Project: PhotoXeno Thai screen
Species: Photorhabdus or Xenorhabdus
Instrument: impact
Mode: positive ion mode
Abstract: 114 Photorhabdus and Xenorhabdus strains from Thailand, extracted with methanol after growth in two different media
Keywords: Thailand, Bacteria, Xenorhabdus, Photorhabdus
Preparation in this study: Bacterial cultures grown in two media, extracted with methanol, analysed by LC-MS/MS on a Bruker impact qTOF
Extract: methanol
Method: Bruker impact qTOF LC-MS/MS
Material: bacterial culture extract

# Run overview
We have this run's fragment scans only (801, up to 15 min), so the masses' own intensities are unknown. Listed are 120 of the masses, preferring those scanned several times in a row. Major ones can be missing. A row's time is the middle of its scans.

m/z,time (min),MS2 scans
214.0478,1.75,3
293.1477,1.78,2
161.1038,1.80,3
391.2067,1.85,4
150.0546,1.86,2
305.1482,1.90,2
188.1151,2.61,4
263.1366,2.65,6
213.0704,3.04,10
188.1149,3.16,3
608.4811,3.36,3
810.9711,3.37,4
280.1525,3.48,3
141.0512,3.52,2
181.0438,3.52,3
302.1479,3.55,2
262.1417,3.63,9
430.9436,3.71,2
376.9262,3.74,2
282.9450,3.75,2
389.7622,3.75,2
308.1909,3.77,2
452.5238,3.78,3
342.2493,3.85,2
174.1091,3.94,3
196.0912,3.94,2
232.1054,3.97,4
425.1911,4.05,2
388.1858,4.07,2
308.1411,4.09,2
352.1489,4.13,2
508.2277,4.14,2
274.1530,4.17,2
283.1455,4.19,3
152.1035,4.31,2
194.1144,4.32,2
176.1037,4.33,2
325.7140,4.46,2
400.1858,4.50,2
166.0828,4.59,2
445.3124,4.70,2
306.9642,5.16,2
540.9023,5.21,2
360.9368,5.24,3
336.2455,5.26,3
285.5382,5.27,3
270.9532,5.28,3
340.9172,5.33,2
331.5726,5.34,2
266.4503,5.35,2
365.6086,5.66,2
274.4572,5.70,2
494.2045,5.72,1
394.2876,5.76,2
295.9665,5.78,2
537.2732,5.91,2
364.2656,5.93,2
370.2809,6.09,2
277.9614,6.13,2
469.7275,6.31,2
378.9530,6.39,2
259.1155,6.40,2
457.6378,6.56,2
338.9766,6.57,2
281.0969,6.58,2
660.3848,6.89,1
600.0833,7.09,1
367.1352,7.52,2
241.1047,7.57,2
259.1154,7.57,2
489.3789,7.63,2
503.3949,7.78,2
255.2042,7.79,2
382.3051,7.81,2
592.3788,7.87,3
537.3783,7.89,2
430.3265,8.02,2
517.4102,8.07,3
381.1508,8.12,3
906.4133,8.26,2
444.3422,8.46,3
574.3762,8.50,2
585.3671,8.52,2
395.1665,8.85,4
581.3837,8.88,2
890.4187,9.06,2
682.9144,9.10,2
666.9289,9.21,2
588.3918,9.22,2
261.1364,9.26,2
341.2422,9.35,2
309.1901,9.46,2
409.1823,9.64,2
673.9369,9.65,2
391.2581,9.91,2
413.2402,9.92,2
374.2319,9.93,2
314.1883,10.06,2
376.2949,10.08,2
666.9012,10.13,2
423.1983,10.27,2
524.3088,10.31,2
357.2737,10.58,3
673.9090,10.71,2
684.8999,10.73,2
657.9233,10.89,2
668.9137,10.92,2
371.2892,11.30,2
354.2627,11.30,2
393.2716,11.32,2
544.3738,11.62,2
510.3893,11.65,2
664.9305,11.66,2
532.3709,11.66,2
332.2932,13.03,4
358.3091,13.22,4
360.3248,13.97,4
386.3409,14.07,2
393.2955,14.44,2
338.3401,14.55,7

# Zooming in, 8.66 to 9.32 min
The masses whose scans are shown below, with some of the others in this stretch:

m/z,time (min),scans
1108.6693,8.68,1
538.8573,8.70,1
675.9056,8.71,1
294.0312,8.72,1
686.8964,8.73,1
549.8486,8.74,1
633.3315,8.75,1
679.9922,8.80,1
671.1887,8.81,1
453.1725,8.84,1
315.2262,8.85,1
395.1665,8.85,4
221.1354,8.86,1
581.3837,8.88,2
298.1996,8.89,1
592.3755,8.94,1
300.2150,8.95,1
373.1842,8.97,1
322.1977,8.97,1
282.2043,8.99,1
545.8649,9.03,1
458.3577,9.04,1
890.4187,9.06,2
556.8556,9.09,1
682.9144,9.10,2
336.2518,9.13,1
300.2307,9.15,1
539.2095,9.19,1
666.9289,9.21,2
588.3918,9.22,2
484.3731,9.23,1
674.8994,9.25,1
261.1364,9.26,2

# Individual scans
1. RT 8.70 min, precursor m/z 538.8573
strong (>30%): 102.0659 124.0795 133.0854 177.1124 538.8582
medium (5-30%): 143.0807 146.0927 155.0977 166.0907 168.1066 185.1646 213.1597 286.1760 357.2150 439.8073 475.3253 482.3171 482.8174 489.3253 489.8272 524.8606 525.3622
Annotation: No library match. No formula scored well. Fragments with one fitting formula: 133.0854 C6H13O3+.

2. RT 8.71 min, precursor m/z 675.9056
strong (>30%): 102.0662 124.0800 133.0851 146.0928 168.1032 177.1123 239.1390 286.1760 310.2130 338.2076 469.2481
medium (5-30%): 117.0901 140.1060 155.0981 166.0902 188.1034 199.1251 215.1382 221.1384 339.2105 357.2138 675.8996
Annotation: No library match. No formula scored well. Fragments with one fitting formula: 140.1060 C8H14NO+, 133.0851 C6H13O3+, 117.0901 C6H13O2+.

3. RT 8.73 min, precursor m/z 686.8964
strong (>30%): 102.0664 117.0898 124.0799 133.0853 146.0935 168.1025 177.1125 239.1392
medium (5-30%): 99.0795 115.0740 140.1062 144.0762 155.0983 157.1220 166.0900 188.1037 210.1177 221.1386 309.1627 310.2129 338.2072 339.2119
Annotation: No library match. No formula scored well. Fragments with one fitting formula: 140.1062 C8H14NO+, 133.0853 C6H13O3+.

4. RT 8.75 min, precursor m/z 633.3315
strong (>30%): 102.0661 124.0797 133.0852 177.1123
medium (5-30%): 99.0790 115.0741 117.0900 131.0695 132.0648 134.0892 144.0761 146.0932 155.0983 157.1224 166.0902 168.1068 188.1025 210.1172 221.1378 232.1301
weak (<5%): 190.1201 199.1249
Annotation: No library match. No formula scored well. Fragments with one fitting formula: 133.0852 C6H13O3+, 132.0648 C5H10NO3+, 131.0695 C6H11O3+, 117.0900 C6H13O2+.

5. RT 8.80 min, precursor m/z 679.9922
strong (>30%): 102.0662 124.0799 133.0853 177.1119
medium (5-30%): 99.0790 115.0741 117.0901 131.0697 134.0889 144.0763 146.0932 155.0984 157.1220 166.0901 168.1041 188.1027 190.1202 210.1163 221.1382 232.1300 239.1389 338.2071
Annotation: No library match. No formula scored well. Fragments with one fitting formula: 133.0853 C6H13O3+, 131.0697 C6H11O3+, 117.0901 C6H13O2+.

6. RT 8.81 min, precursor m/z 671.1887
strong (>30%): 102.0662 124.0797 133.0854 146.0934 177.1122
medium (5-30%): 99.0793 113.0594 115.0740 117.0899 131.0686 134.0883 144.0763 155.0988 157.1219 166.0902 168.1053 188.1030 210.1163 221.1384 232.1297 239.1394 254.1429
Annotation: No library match. No formula scored well. Fragments with one fitting formula: 133.0854 C6H13O3+, 113.0594 C6H9O2+.

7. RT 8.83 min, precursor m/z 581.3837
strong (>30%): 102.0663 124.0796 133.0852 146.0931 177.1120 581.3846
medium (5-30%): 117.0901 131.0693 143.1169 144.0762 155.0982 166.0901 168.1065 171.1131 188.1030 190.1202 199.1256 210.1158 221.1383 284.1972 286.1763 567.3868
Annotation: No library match. No formula scored well. Fragments with one fitting formula: 143.1169 C7H15N2O+, 133.0852 C6H13O3+, 131.0693 C6H11O3+, 117.0901 C6H13O2+.

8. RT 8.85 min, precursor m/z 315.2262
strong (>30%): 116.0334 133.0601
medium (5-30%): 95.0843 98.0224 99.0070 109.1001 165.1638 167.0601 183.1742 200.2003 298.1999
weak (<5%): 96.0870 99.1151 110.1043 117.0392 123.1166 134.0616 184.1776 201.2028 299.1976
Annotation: [M+H]+ of C16H30N2O4; a weak lead is Asn-C12:0, CCCCCCCCCCCC(=O)NC(CC(N)=O)C(=O)O or something close to it. Confidence 0.65. Likely class: Carboxylic acids and derivatives.
Assigned peaks:
  m/z 95.0843 C7H11+
  m/z 98.0224 C4H4NO2+
  m/z 99.0070 C4H3O3+
  m/z 109.1001 C8H13+
  m/z 116.0334 C4H6NO3+
  m/z 123.1166 C9H15+
  m/z 133.0601 C4H9N2O3+
  m/z 298.1999 C16H28NO4+ (loss of NH3)
Possible structures for C16H30N2O4 [M+H]+ (probability):
  Asn-C12:0, CCCCCCCCCCCC(=O)NC(CC(N)=O)C(=O)O: 0.33
  none of these: 0.67

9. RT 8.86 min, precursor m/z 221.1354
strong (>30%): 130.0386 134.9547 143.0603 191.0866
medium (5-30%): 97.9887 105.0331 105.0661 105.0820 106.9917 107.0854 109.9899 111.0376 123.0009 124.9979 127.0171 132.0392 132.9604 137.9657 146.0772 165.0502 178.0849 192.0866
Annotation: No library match. No formula scored well. Fragments with one fitting formula: 107.0854 C8H11+.

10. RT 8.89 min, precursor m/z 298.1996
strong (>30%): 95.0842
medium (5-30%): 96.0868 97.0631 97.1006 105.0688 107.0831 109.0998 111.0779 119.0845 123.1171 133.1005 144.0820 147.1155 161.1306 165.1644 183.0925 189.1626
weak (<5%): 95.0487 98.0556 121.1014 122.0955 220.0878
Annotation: Elutes with scan 8, and together they fit one molecule, C16H30N2O4, as [M+H]+ there and [M+H-NH3]+ here. The ion is then C16H28NO4+.
Assigned peaks:
  m/z 95.0842 C7H11+
  m/z 97.0631 C6H9O+
  m/z 97.1006 C7H13+
  m/z 105.0688 C8H9+
  m/z 109.0998 C8H13+
  m/z 119.0845 C9H11+
  m/z 133.1005 C10H13+
  m/z 147.1155 C11H15+
  m/z 161.1306 C12H17+
  m/z 189.1626 C14H21+

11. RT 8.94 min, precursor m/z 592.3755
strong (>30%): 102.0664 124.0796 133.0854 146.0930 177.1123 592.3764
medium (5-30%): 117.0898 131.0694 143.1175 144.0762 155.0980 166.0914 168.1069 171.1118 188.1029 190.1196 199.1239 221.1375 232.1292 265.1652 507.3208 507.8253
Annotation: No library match. No formula scored well. Fragments with one fitting formula: 133.0854 C6H13O3+, 131.0694 C6H11O3+.

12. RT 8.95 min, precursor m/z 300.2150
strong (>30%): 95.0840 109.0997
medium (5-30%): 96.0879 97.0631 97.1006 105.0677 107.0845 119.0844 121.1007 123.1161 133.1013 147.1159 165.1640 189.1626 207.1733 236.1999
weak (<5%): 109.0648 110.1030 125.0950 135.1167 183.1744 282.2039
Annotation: The ion is C16H30NO4+. Confidence 0.98. Likely class: Carboxylic acids and derivatives.
Assigned peaks:
  m/z 95.0840 C7H11+
  m/z 97.0631 C6H9O+
  m/z 97.1006 C7H13+
  m/z 107.0845 C8H11+
  m/z 109.0997 C8H13+
  m/z 119.0844 C9H11+
  m/z 121.1007 C9H13+
  m/z 123.1161 C9H15+
  m/z 147.1159 C11H15+
  m/z 189.1626 C14H21+
  m/z 207.1733 C14H23O+ (loss of C2H7NO3)
  m/z 236.1999 C15H26NO+ (loss of CH2O2 + H2O)

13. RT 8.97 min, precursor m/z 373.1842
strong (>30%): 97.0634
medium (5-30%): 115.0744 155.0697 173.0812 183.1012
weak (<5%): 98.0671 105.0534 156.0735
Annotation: Ion C18H29O8+, likely [M+H]+ of C18H28O8; structure open. This ion alone may not settle the call. Confidence 0.78.
Assigned peaks:
  m/z 97.0634 C6H9O+
  m/z 115.0744 C6H11O2+
  m/z 155.0697 C8H11O3+

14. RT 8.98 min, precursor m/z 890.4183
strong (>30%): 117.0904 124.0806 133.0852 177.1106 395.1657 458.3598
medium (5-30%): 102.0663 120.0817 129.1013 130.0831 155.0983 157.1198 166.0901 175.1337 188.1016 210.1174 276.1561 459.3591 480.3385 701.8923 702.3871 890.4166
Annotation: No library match. No formula scored well. Fragments with one fitting formula: 133.0852 C6H13O3+, 117.0904 C6H13O2+.

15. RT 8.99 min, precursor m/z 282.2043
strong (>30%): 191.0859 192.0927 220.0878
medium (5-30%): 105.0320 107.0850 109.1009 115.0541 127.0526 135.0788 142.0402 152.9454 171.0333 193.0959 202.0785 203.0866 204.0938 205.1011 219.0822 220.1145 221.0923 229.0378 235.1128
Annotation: Ion formula probably C16H28NO3+. This ion alone may not settle the call. Some main peaks are unassigned, so the spectrum may be mixed.

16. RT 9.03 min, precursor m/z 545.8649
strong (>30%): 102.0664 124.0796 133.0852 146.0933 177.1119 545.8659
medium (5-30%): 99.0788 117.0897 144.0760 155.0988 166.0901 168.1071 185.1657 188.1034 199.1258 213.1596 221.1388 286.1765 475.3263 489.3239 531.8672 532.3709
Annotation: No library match. No formula scored well. Fragments with one fitting formula: 133.0852 C6H13O3+.

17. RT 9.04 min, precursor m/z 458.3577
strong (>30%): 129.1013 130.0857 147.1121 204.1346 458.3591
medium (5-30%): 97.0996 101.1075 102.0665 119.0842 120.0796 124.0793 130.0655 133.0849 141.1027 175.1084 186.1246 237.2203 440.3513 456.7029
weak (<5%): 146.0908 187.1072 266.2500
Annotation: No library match. No formula scored well. Fragments with one fitting formula: 146.0908 C5H12N3O2+, 133.0849 C6H13O3+, 130.0857 C6H12NO2+, 120.0796 C8H10N+, 119.0842 C9H11+, 97.0996 C7H13+.

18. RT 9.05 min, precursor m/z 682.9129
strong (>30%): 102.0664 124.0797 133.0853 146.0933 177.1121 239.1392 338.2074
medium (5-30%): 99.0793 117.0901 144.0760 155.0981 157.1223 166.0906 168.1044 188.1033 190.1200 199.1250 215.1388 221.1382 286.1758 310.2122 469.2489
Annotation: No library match. No formula scored well. Fragments with one fitting formula: 133.0853 C6H13O3+, 117.0901 C6H13O2+.

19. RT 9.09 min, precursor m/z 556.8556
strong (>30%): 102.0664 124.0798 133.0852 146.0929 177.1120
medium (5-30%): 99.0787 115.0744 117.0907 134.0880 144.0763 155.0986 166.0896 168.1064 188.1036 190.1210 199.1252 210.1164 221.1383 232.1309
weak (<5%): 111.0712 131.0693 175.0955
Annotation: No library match. No formula scored well. Fragments with one fitting formula: 133.0852 C6H13O3+, 117.0907 C6H13O2+, 115.0744 C6H11O2+.

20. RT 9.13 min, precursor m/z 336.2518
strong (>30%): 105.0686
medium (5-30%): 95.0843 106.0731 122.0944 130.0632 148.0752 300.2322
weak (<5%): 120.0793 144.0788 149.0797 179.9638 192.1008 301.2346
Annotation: Ion C20H34NO3+, likely [M+H]+ of C20H33NO3; structure open. Confidence 0.99.
Assigned peaks:
  m/z 95.0843 C7H11+
  m/z 105.0686 C8H9+
  m/z 122.0944 C8H12N+
  m/z 130.0632 C9H8N+
  m/z 148.0752 C9H10NO+

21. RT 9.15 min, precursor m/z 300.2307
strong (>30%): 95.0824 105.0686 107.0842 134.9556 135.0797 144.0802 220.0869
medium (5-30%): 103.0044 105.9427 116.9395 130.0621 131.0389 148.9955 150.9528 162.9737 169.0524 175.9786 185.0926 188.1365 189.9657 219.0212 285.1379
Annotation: Ion formula probably C20H30NO+. Some main peaks are unassigned, so the spectrum may be mixed.

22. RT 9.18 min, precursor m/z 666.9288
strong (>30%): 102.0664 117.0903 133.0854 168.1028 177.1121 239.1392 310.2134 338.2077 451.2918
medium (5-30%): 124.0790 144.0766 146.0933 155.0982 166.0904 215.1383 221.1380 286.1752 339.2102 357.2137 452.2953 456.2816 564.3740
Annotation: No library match. No formula scored well. Fragments with one fitting formula: 133.0854 C6H13O3+, 117.0903 C6H13O2+.

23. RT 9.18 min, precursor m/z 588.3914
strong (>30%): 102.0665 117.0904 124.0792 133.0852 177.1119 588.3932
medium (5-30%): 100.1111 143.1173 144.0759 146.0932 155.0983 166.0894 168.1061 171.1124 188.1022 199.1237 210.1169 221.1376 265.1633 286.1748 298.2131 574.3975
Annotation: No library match. No formula scored well. Fragments with one fitting formula: 143.1173 C7H15N2O+, 133.0852 C6H13O3+, 117.0904 C6H13O2+, 100.1111 C6H14N+.

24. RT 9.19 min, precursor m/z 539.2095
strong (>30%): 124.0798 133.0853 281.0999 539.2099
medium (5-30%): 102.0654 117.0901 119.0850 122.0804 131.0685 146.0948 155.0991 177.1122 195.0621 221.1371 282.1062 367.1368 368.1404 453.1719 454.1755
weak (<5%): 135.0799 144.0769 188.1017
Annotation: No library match. No formula scored well. Fragments with one fitting formula: 146.0948 C10H12N+, 135.0799 C9H11O+, 133.0853 C6H13O3+, 122.0804 C4H12NO3+, 119.0850 C9H11+, 117.0901 C6H13O2+.

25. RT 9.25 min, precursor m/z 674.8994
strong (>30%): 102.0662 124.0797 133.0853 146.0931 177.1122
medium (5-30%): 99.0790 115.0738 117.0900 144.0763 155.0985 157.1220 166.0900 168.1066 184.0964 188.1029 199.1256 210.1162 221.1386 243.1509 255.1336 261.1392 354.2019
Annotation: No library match. No formula scored well. Fragments with one fitting formula: 133.0853 C6H13O3+, 117.0900 C6H13O2+.

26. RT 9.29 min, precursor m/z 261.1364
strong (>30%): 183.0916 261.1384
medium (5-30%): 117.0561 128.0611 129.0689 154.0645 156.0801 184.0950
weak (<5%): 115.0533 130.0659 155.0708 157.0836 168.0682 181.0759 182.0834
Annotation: The ion is C18H17N2+.

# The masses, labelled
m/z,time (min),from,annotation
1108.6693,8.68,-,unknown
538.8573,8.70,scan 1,unknown
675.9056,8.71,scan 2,unknown
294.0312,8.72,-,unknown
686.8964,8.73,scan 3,unknown
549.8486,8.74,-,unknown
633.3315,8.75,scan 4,unknown
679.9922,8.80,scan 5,unknown
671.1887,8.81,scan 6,unknown
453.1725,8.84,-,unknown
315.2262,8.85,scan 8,"tentatively Asn-C12:0 or an isomer, C16H30N2O4 [M+H]+"
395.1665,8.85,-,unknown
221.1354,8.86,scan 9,unknown
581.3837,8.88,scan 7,unknown
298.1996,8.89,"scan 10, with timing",probably [M+H-NH3]+ of the molecule that gives 315.2262 (tentatively Asn-C12:0 or an isomer)
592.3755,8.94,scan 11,unknown
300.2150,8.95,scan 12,C16H30NO4+
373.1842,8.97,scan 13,probably C18H28O8 [M+H]+
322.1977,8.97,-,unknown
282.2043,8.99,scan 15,tentatively C16H28NO3+ (the spectrum may be mixed)
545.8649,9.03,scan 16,unknown
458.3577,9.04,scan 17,unknown
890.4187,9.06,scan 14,unknown
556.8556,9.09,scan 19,unknown
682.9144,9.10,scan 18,unknown
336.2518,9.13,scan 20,probably C20H33NO3 [M+H]+
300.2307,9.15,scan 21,tentatively C20H30NO+ (the spectrum may be mixed)
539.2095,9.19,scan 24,unknown
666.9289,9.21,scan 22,unknown
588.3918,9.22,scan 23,unknown
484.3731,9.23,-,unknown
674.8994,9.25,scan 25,unknown
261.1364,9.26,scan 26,probably C18H17N2+

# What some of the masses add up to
- At 8.85 min, 2 masses probably come from one molecule, tentatively Asn-C12:0 or an isomer (C16H30N2O4): 315.2262 [M+H]+ and 298.1996 [M+H-NH3]+.